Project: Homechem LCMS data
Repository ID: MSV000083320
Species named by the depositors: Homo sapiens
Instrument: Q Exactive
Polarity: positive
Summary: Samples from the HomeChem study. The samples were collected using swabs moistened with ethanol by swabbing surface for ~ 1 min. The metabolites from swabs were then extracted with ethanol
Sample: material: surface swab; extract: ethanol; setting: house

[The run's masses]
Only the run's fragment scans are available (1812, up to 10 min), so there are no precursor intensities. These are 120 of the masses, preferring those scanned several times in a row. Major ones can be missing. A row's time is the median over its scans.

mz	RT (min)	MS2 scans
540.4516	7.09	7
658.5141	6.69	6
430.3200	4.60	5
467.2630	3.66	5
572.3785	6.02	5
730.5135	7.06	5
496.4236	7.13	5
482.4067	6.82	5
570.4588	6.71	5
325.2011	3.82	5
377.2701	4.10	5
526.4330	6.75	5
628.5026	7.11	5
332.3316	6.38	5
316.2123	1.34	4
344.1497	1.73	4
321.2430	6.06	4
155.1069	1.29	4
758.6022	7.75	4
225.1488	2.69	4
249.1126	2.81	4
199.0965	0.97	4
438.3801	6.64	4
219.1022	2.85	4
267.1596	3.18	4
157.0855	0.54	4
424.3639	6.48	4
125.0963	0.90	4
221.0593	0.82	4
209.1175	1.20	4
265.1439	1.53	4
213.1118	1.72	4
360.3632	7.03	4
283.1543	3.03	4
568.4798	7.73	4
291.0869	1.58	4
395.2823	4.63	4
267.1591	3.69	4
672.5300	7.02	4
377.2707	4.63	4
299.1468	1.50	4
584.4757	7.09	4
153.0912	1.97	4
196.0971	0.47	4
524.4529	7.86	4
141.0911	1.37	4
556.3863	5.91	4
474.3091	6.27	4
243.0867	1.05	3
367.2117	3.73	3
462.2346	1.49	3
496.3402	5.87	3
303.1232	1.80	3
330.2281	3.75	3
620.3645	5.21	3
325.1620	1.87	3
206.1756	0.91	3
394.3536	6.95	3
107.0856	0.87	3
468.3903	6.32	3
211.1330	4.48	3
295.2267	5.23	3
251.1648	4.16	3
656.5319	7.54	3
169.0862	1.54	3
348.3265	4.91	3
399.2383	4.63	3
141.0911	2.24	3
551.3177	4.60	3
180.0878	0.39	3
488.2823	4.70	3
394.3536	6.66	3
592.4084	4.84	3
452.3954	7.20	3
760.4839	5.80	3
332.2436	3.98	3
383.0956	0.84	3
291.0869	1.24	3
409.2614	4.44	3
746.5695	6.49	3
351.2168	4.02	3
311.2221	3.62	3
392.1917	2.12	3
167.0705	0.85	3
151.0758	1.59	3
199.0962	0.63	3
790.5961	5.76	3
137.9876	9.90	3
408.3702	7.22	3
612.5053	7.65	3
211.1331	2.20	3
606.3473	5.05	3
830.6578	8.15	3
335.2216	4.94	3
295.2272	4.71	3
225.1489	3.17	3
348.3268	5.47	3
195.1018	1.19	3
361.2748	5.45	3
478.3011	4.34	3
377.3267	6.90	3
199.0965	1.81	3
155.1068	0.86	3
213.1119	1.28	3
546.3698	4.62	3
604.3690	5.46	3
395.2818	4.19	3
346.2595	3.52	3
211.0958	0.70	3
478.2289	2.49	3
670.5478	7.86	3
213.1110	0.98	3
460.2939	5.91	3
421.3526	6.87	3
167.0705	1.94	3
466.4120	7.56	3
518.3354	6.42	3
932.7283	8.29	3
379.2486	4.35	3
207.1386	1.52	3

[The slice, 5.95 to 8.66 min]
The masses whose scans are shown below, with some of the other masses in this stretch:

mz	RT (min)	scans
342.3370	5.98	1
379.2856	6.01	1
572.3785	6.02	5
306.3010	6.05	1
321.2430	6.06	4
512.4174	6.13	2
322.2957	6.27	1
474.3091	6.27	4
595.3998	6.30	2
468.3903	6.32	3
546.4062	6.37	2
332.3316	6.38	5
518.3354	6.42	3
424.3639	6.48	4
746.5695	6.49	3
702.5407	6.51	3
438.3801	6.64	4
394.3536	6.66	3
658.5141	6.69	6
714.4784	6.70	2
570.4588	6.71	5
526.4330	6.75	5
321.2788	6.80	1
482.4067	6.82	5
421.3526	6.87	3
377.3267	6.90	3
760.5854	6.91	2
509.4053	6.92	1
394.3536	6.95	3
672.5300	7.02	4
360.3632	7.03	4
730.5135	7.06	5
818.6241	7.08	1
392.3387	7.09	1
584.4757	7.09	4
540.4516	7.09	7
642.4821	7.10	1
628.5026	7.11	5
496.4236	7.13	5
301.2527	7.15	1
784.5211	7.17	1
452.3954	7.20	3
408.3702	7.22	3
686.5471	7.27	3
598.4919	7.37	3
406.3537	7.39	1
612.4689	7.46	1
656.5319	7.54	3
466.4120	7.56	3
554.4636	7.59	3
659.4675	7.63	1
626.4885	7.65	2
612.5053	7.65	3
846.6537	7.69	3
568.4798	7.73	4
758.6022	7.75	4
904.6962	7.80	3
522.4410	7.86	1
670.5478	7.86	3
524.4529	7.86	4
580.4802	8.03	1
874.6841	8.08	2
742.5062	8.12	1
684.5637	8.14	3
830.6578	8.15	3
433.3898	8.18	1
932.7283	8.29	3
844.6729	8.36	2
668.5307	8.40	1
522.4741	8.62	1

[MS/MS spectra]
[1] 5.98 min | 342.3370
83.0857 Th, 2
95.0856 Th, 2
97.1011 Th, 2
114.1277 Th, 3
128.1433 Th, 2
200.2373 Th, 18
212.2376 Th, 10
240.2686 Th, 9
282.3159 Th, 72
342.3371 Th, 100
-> Ion C21H44NO2+, likely [M+H]+ of C21H43NO2; structure open. Confidence 0.71.
Peak formulas, by exact mass: 200.2373 C13H30N+; 212.2376 C14H30N+; 240.2686 C16H34N+; 282.3159 C19H40N+; 342.3371 C21H44NO2+ precursor

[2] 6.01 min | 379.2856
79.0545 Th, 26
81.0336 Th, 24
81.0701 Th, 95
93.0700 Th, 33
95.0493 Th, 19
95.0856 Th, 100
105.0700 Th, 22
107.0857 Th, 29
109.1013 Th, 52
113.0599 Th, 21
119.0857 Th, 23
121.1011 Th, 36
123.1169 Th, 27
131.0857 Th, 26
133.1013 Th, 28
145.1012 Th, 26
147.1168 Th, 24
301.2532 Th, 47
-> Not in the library, but it fragments like MG 18:3 offset by +26.0157 = +C2H2. So [M+H]+ of C23H38O4. Treat the relationship as a lead only.
Peak formulas, by exact mass: 79.0545 C6H7+; 81.0701 C6H9+; 93.0700 C7H9+; 95.0856 C7H11+; 105.0700 C8H9+; 107.0857 C8H11+; 109.1013 C8H13+; 119.0857 C9H11+; 121.1011 C9H13+; 123.1169 C9H15+; 131.0857 C10H11+; 133.1013 C10H13+; 145.1012 C11H13+; 147.1168 C11H15+

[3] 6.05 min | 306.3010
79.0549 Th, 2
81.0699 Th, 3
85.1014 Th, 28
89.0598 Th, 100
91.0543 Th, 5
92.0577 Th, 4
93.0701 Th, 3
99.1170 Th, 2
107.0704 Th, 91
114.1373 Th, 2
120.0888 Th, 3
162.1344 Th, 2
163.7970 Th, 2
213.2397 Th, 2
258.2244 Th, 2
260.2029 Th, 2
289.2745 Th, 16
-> Ion C17H40NO3+, likely [M+NH4]+ of C17H36O3; structure open. Confidence 0.92.
Peak formulas, by exact mass: 85.1014 C6H13+; 107.0704 C4H11O3+; 289.2745 C17H37O3+
Ranked candidates for C17H36O3 [M+NH4]+: 2-(2-tridecoxyethoxy)ethanol, CCCCCCCCCCCCCOCCOCCO (0.16); 2-[2-(11-methyldodecoxy)ethoxy]ethanol, CC(C)CCCCCCCCCCOCCOCCO (0.08); CCC(C)CCCCCCCCCOCCOCCO (in silico) (0.03); none of these (0.73)

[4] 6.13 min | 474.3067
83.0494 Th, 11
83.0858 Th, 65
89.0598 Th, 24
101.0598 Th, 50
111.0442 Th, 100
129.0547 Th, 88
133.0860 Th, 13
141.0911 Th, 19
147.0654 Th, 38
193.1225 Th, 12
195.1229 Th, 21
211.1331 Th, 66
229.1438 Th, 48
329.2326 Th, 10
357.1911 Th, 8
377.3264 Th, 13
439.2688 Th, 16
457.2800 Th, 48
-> Ion C24H44NO8+, likely [M+NH4]+ of C24H40O8; structure open. Confidence 0.81.
Peak formulas, by exact mass: 83.0494 C5H7O+; 83.0858 C6H11+; 89.0598 C4H9O2+; 101.0598 C5H9O2+; 111.0442 C6H7O2+; 129.0547 C6H9O3+; 133.0860 C6H13O3+; 141.0911 C8H13O2+; 147.0654 C6H11O4+; 193.1225 C12H17O2+; 195.1229 C8H19O5+; 211.1331 C12H19O3+; 229.1438 C12H21O4+; 329.2326 C18H33O5+; 357.1911 C18H29O7+; 439.2688 C24H39O7+; 457.2800 C24H41O8+
Ranked candidates for C24H40O8 [M+NH4]+: O=C1CCCCC(=O)OCCCCCCOC(=O)CCCCC(=O)OCCCCCCO1 (in silico) (0.13); none of these (0.87)

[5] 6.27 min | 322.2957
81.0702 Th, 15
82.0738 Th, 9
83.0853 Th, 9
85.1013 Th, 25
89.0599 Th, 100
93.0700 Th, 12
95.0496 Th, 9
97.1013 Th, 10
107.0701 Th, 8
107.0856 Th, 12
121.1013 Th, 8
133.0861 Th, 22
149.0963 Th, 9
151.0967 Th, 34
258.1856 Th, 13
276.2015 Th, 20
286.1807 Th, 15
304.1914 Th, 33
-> Ion C17H40NO4+, likely [M+NH4]+ of C17H36O4; structure open. Confidence 0.95. Class: Organooxygen compounds.
Peak formulas, by exact mass: 81.0702 C6H9+; 83.0853 C6H11+; 85.1013 C6H13+; 93.0700 C7H9+; 95.0496 C6H7O+; 97.1013 C7H13+; 107.0701 C4H11O3+; 107.0856 C8H11+; 121.1013 C9H13+; 151.0967 C6H15O4+
Ranked candidates for C17H36O4 [M+NH4]+: 2-[2-(2-undecoxyethoxy)ethoxy]ethanol, CCCCCCCCCCCOCCOCCOCCO (0.52); 2-[2-[2-(8-methyldecoxy)ethoxy]ethoxy]ethanol, CCC(C)CCCCCCCOCCOCCOCCO (0.04); 2-[2-[2-(9-methyldecoxy)ethoxy]ethoxy]ethanol, CC(C)CCCCCCCCOCCOCCOCCO (0.04); none of these (0.40)

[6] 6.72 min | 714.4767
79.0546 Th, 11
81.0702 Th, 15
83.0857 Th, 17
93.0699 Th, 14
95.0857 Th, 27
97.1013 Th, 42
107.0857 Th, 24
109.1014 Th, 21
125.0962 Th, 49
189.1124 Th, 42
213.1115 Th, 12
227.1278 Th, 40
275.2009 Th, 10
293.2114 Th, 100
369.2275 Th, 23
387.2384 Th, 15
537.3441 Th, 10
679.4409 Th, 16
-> Ion C38H68NO11+, likely [M+NH4]+ of C38H64O11; structure open. Confidence 0.91.
Peak formulas, by exact mass: 79.0546 C6H7+; 81.0702 C6H9+; 83.0857 C6H11+; 93.0699 C7H9+; 95.0857 C7H11+; 97.1013 C7H13+; 107.0857 C8H11+; 109.1014 C8H13+; 125.0962 C8H13O+; 189.1124 C9H17O4+; 213.1115 C11H17O4+; 227.1278 C12H19O4+; 275.2009 C18H27O2+; 293.2114 C18H29O3+; 369.2275 C20H33O6+; 387.2384 C20H35O7+; 537.3441 C30H49O8+; 679.4409 C38H63O10+

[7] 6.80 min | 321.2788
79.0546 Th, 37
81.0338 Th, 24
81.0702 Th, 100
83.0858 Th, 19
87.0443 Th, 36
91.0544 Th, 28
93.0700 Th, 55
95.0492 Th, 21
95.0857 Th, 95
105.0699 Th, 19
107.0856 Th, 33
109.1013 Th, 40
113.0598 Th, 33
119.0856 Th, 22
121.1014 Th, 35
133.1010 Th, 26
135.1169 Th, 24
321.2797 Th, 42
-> The ion is C21H37O2+. Confidence 1.00.
Peak formulas, by exact mass: 79.0546 C6H7+; 81.0338 C5H5O+; 81.0702 C6H9+; 83.0858 C6H11+; 87.0443 C4H7O2+; 91.0544 C7H7+; 93.0700 C7H9+; 95.0492 C6H7O+; 95.0857 C7H11+; 105.0699 C8H9+; 107.0856 C8H11+; 109.1013 C8H13+; 113.0598 C6H9O2+; 119.0856 C9H11+; 121.1014 C9H13+; 133.1010 C10H13+; 135.1169 C10H15+; 321.2797 C21H37O2+ precursor

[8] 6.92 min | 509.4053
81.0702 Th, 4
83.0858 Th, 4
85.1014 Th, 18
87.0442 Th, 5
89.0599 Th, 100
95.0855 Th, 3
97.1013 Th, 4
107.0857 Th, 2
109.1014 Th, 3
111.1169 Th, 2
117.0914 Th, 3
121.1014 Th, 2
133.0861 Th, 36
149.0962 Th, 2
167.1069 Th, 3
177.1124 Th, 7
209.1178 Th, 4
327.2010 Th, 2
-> The ion is C27H57O8+. Confidence 1.00. Class: Organooxygen compounds.
Peak formulas, by exact mass: 85.1014 C6H13+; 87.0442 C4H7O2+

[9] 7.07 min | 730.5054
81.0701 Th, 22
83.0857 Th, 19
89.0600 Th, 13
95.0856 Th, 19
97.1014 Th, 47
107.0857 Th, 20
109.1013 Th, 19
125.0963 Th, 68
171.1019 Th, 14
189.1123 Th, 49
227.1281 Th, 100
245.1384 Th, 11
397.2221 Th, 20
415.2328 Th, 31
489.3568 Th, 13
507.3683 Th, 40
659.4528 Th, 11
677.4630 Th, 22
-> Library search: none. Ranked ion formulas (unconfirmed): C39H73NO9P+ 0.22. By mass alone: 171.1019 C9H15O3+, 125.0963 C8H13O+, 109.1013 C8H13+, 107.0857 C8H11+, 97.1014 C7H13+, 95.0856 C7H11+, 89.0600 C4H9O2+, 83.0857 C6H11+, 81.0701 C6H9+.

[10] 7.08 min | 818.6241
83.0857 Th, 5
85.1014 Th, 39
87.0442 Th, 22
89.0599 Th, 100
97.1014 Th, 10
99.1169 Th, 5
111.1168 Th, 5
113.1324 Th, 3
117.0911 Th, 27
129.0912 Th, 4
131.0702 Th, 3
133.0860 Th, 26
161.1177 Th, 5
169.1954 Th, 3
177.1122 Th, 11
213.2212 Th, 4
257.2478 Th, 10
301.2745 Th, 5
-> Ion C41H88NO14+, likely [M+NH4]+ of C41H84O14; structure open. Confidence 0.81.
Peak formulas, by exact mass: 83.0857 C6H11+; 85.1014 C6H13+; 87.0442 C4H7O2+; 89.0599 C4H9O2+; 97.1014 C7H13+; 99.1169 C7H15+; 111.1168 C8H15+; 117.0911 C6H13O2+; 133.0860 C6H13O3+; 161.1177 C8H17O3+; 177.1122 C8H17O4+; 257.2478 C16H33O2+; 301.2745 C18H37O3+
Ranked candidates for C41H84O14 [M+NH4]+: CCCCCCCCCCCCCCCOCCOCCOCCOCCOCCOCCOCCOCCOCCOCCOCCOCCOCCO (0.50); none of these (0.50)

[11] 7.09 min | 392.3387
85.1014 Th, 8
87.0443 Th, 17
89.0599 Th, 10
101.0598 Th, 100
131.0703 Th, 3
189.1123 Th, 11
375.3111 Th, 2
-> Ion C21H46NO5+, likely [M+NH4]+ of C21H42O5; structure open. Confidence 0.97.
Peak formulas, by exact mass: 85.1014 C6H13+; 87.0443 C4H7O2+; 101.0598 C5H9O2+; 189.1123 C9H17O4+

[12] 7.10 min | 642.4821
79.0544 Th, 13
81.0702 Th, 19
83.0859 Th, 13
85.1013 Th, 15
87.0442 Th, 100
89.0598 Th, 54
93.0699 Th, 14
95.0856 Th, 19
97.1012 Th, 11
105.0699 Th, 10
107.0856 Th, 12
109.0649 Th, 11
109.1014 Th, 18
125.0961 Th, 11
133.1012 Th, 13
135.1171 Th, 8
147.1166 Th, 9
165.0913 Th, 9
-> Ion C32H68NO11+, likely [M+NH4]+ of C32H64O11; structure open. A better scan would help confirm this. Confidence 0.85.
Peak formulas, by exact mass: 79.0544 C6H7+; 81.0702 C6H9+; 83.0859 C6H11+; 85.1013 C6H13+; 87.0442 C4H7O2+; 89.0598 C4H9O2+; 93.0699 C7H9+; 95.0856 C7H11+; 97.1012 C7H13+; 105.0699 C8H9+; 107.0856 C8H11+; 109.0649 C7H9O+; 109.1014 C8H13+; 125.0961 C8H13O+; 133.1012 C10H13+; 135.1171 C10H15+; 147.1166 C11H15+; 165.0913 C10H13O2+

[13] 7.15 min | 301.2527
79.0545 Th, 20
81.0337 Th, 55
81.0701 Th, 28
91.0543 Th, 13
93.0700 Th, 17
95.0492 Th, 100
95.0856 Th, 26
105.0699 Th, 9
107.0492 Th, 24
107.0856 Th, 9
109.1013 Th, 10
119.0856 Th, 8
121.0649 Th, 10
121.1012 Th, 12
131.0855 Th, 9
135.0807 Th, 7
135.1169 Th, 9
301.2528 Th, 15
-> The ion is C21H33O+. Confidence 0.99.
Peak formulas, by exact mass: 79.0545 C6H7+; 81.0337 C5H5O+; 81.0701 C6H9+; 91.0543 C7H7+; 93.0700 C7H9+; 95.0492 C6H7O+; 95.0856 C7H11+; 105.0699 C8H9+; 107.0492 C7H7O+; 107.0856 C8H11+; 109.1013 C8H13+; 119.0856 C9H11+; 121.0649 C8H9O+; 121.1012 C9H13+; 131.0855 C10H11+; 135.1169 C10H15+; 301.2528 C21H33O+ precursor
Ranked candidates: 2-[(1E,8Z,11Z)-heptadeca-1,8,11-trienyl]furan, CCCCCC=CCC=CCCCCCC=Cc1ccco1 as [M+H]+ (0.44); 1,4-Epoxy-16-hydroxyheneicos-1,3,12,14-tetraene, CCCCCC(O)C=CC=CCCCCCCCc1ccco1 as [M+H-H2O]+ (0.09); none of these (0.47)

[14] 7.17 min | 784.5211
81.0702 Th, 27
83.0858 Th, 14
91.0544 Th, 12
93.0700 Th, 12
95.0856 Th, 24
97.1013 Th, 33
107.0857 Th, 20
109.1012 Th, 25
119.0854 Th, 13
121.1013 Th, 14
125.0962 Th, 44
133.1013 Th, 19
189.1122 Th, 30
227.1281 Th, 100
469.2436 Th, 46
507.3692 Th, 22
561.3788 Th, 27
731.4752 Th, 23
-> Ion C42H74NO12+, likely [M+NH4]+ of C42H70O12; structure open. Confidence 0.94.
Peak formulas, by exact mass: 81.0702 C6H9+; 83.0858 C6H11+; 91.0544 C7H7+; 93.0700 C7H9+; 95.0856 C7H11+; 97.1013 C7H13+; 107.0857 C8H11+; 109.1012 C8H13+; 119.0854 C9H11+; 121.1013 C9H13+; 125.0962 C8H13O+; 133.1013 C10H13+; 189.1122 C9H17O4+; 227.1281 C12H19O4+; 469.2436 C24H37O9+; 507.3692 C30H51O6+; 561.3788 C33H53O7+; 731.4752 C42H67O10+

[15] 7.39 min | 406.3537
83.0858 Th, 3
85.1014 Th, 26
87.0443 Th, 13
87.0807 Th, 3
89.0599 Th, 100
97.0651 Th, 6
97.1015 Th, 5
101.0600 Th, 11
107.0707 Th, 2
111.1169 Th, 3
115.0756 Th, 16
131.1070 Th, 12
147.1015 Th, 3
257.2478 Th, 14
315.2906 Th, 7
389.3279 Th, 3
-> Ion C22H48NO5+, likely [M+NH4]+ of C22H44O5; structure open. Confidence 0.97.
Peak formulas, by exact mass: 85.1014 C6H13+; 87.0443 C4H7O2+; 97.0651 C6H9O+; 97.1015 C7H13+; 101.0600 C5H9O2+; 115.0756 C6H11O2+; 131.1070 C7H15O2+; 257.2478 C16H33O2+; 315.2906 C19H39O3+

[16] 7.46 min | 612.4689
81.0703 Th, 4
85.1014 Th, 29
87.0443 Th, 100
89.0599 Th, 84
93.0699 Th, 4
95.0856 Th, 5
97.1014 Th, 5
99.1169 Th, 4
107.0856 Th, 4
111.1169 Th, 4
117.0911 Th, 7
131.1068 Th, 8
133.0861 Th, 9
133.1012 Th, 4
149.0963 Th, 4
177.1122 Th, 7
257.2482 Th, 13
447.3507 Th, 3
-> Ion C31H66NO10+, likely [M+NH4]+ of C31H62O10; structure open. Confidence 0.95.
Peak formulas, by exact mass: 85.1014 C6H13+; 87.0443 C4H7O2+; 89.0599 C4H9O2+; 93.0699 C7H9+; 95.0856 C7H11+; 97.1014 C7H13+; 117.0911 C6H13O2+; 131.1068 C7H15O2+; 133.0861 C6H13O3+; 177.1122 C8H17O4+; 257.2482 C16H33O2+

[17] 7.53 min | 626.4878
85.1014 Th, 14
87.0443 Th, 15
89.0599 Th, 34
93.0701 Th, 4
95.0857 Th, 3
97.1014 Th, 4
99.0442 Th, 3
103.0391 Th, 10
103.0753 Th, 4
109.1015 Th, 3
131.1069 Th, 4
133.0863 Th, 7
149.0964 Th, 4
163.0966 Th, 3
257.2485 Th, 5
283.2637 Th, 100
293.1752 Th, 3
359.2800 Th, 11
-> Ion C32H68NO10+, likely [M+NH4]+ of C32H64O10; structure open. Confidence 0.95.
Peak formulas, by exact mass: 85.1014 C6H13+; 87.0443 C4H7O2+; 89.0599 C4H9O2+; 97.1014 C7H13+; 103.0391 C4H7O3+; 133.0863 C6H13O3+; 257.2485 C16H33O2+; 283.2637 C18H35O2+
Ranked candidates for C32H64O10 [M+NH4]+: CCCCCCCCCCCCCCCC(=O)OCCOCCOCCOCCOCCOCCOCCOCCO (0.52); none of these (0.48)

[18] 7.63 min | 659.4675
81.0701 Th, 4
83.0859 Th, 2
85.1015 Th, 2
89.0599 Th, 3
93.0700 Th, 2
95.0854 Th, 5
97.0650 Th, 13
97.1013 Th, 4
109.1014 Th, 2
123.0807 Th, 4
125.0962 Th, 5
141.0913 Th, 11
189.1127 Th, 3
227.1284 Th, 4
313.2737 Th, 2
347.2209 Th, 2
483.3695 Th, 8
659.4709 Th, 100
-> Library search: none. Ranked ion formulas (unconfirmed): C36H68O8P+ 0.12. By mass alone: 141.0913 C8H13O2+, 125.0962 C8H13O+, 123.0807 C8H11O+, 109.1014 C8H13+, 97.1013 C7H13+, 97.0650 C6H9O+, 95.0854 C7H11+, 93.0700 C7H9+, 89.0599 C4H9O2+, 85.1015 C6H13+, 83.0859 C6H11+, 81.0701 C6H9+. Often a marker: 89.0599 (polyethylene glycol unit); isomers are possible.

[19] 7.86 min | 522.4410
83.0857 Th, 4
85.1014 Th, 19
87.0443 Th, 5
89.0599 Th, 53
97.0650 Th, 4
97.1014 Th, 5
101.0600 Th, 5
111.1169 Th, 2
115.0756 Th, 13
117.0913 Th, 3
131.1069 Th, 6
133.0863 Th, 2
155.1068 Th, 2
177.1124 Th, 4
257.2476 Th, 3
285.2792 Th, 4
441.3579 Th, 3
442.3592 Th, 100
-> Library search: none. Formula: undetermined. By mass alone: 131.1069 C7H15O2+, 115.0756 C6H11O2+, 101.0600 C5H9O2+, 97.1014 C7H13+, 89.0599 C4H9O2+, 85.1014 C6H13+. Often a marker: 89.0599 (polyethylene glycol unit); isomers are possible.

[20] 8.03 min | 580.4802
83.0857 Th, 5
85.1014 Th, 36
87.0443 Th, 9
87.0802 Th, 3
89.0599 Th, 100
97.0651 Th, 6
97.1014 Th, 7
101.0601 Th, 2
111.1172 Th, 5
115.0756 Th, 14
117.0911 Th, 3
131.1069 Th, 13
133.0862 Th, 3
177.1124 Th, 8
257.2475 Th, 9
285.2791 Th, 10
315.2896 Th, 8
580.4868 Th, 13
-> Ion C31H66NO8+, likely [M+NH4]+ of C31H62O8; structure open. Confidence 0.91.
Peak formulas, by exact mass: 83.0857 C6H11+; 85.1014 C6H13+; 87.0443 C4H7O2+; 97.0651 C6H9O+; 97.1014 C7H13+; 111.1172 C8H15+; 115.0756 C6H11O2+; 131.1069 C7H15O2+; 257.2475 C16H33O2+; 285.2791 C18H37O2+; 315.2896 C19H39O3+
Ranked candidates for C31H62O8 [M+NH4]+: C=CCOCCOCCOCCOCCOCCOCCOCCOCCCCCCCCCCCCCC (in silico) (0.16); none of these (0.84)

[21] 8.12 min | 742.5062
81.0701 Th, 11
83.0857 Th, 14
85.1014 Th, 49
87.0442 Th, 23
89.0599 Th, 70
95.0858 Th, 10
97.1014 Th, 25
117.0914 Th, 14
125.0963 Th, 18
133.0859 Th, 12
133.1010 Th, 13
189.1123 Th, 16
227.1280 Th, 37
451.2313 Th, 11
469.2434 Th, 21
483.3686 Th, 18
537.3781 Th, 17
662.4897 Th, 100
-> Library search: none. Formula: undetermined. By mass alone: 133.1010 C10H13+, 133.0859 C6H13O3+, 125.0963 C8H13O+, 117.0914 C6H13O2+, 97.1014 C7H13+, 95.0858 C7H11+, 89.0599 C4H9O2+, 87.0442 C4H7O2+, 85.1014 C6H13+, 83.0857 C6H11+, 81.0701 C6H9+. Often a marker: 89.0599 (polyethylene glycol unit); isomers are possible.

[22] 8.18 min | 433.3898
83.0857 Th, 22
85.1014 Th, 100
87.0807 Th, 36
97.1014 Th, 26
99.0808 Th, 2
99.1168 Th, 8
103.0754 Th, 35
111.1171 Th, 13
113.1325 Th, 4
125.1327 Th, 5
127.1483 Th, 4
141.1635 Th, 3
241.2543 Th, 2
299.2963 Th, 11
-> Best ion formula, uncertain: C25H53O5+. Confidence 0.54.
Peak formulas, by exact mass: 83.0857 C6H11+; 85.1014 C6H13+; 87.0807 C5H11O+; 97.1014 C7H13+; 99.1168 C7H15+; 103.0754 C5H11O2+; 111.1171 C8H15+; 113.1325 C8H17+; 125.1327 C9H17+

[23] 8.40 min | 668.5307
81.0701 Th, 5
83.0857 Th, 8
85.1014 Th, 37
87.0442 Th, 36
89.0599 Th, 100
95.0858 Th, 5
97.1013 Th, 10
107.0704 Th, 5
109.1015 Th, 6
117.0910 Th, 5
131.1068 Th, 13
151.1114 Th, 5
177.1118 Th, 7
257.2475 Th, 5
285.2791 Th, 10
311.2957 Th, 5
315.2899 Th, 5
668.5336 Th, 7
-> Ion C35H74NO10+, likely [M+NH4]+ of C35H70O10; structure open. Confidence 0.93.
Peak formulas, by exact mass: 81.0701 C6H9+; 83.0857 C6H11+; 85.1014 C6H13+; 87.0442 C4H7O2+; 95.0858 C7H11+; 97.1013 C7H13+; 107.0704 C4H11O3+; 109.1015 C8H13+; 117.0910 C6H13O2+; 131.1068 C7H15O2+; 151.1114 C10H15O+; 257.2475 C16H33O2+; 285.2791 C18H37O2+; 311.2957 C20H39O2+; 315.2899 C19H39O3+; 668.5336 C35H74NO10+ precursor
Ranked candidates for C35H70O10 [M+NH4]+: C=CCOCCOCCOCCOCCOCCOCCOCCOCCOCCOCCCCCCCCCCCCCC (in silico) (0.16); none of these (0.84)

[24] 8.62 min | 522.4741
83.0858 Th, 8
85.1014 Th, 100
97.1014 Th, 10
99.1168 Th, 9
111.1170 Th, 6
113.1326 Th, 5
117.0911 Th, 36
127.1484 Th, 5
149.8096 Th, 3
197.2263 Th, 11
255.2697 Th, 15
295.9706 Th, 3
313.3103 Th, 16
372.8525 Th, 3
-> Ion C29H64NO6+, likely [M+NH4]+ of C29H60O6; structure open. Confidence 0.94.
Peak formulas, by exact mass: 83.0858 C6H11+; 85.1014 C6H13+; 97.1014 C7H13+; 99.1168 C7H15+; 111.1170 C8H15+; 113.1326 C8H17+; 117.0911 C6H13O2+; 127.1484 C9H19+; 197.2263 C14H29+
Ranked candidates for C29H60O6 [M+NH4]+: CCCCCCCCCCCCCCOCC(C)OCC(C)OCC(C)OCC(C)OCC(C)O (in silico) (0.21); none of these (0.79)

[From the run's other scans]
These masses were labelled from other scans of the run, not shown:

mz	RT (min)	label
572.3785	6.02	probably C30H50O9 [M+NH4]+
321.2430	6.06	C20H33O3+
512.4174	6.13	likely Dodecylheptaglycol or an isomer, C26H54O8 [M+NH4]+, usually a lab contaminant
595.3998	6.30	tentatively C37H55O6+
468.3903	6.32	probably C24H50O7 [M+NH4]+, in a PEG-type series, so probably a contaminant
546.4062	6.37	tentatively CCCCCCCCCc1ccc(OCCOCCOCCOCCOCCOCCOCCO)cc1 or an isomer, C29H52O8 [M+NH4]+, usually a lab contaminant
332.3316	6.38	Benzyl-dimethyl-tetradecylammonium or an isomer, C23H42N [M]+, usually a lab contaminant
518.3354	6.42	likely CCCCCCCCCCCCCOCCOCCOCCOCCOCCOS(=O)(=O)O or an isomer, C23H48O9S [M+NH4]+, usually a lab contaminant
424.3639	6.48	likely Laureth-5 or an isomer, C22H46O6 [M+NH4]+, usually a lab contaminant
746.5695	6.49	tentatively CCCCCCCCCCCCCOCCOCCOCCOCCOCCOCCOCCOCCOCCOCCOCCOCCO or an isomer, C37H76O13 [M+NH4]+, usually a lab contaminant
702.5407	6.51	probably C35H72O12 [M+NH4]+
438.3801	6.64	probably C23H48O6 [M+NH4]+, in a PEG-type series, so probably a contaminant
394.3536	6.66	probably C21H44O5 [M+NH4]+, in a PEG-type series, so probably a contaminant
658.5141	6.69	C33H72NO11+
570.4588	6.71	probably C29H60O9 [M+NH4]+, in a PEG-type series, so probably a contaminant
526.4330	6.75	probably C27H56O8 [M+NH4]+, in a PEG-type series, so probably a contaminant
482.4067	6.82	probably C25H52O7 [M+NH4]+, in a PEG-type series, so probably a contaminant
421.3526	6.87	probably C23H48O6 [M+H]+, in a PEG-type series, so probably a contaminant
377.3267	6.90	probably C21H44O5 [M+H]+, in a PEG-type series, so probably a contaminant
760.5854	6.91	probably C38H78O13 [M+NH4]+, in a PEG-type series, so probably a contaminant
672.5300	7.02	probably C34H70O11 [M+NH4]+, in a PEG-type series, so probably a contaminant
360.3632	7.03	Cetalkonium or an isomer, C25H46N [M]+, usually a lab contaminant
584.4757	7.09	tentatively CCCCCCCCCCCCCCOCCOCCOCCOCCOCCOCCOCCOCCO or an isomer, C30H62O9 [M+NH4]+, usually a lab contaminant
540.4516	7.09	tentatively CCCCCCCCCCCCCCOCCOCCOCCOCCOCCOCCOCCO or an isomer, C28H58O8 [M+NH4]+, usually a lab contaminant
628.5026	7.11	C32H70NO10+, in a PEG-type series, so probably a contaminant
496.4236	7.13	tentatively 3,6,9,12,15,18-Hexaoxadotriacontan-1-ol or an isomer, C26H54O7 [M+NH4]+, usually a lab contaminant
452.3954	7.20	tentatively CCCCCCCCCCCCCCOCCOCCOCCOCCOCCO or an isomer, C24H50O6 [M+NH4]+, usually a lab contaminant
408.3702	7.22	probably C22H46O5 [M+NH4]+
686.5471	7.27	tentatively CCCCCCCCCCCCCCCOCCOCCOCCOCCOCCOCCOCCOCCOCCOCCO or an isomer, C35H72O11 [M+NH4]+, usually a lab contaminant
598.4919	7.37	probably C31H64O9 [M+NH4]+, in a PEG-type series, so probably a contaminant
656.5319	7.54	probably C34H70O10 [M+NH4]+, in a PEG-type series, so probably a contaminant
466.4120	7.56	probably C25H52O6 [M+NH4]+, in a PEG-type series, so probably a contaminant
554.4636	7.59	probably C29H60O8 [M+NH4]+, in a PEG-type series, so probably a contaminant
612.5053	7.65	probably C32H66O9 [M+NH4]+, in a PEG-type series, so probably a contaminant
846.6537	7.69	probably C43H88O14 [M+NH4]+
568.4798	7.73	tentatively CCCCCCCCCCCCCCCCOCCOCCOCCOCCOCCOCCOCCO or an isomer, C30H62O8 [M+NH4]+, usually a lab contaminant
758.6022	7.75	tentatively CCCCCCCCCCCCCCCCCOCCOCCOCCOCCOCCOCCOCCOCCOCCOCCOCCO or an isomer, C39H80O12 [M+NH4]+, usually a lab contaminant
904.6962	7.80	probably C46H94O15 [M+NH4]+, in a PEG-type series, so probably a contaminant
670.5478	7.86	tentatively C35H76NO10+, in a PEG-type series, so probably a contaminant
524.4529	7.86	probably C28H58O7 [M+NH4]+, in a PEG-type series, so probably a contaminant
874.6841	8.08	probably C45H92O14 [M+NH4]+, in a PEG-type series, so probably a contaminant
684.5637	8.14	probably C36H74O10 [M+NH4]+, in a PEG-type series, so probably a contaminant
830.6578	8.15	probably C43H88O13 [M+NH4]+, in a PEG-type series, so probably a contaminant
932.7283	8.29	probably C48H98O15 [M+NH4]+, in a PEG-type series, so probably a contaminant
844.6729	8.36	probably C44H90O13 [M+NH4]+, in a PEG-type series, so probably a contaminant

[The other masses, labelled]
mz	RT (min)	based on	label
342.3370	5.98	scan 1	probably C21H43NO2 [M+H]+
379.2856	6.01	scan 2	probably C23H38O4 [M+H]+
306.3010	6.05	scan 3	probably C17H36O3 [M+NH4]+, in a PEG-type series, so probably a contaminant
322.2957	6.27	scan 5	probably C17H36O4 [M+NH4]+
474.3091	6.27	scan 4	probably C24H40O8 [M+NH4]+, in a PEG-type series, so probably a contaminant
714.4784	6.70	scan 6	probably C38H64O11 [M+NH4]+
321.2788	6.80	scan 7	C21H37O2+
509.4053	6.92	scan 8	C27H57O8+, in a PEG-type series, so probably a contaminant
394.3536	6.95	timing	probably [M+NH4]+ of the molecule that gives 377.3267 (C21H44O5), in a PEG-type series, so probably a contaminant
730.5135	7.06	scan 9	not assigned
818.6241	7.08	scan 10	probably C41H84O14 [M+NH4]+
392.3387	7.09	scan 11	probably C21H42O5 [M+NH4]+
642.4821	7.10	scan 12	probably C32H64O11 [M+NH4]+
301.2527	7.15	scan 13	C21H33O+
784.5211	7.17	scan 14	probably C42H70O12 [M+NH4]+
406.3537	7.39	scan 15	probably C22H44O5 [M+NH4]+
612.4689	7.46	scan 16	probably C31H62O10 [M+NH4]+
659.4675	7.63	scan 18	not assigned
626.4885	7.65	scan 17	probably C32H64O10 [M+NH4]+
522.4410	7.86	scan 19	not assigned
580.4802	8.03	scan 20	probably C31H62O8 [M+NH4]+
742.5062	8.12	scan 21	not assigned
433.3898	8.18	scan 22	tentatively C25H53O5+
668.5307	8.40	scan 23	probably C35H70O10 [M+NH4]+
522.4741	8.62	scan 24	probably C29H60O6 [M+NH4]+, in a PEG-type series, so probably a contaminant

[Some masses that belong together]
- At 6.90 min, 2 masses probably come from one molecule, C21H44O5, in a PEG-type series, so probably a contaminant: 377.3267 [M+H]+ and 394.3536 [M+NH4]+.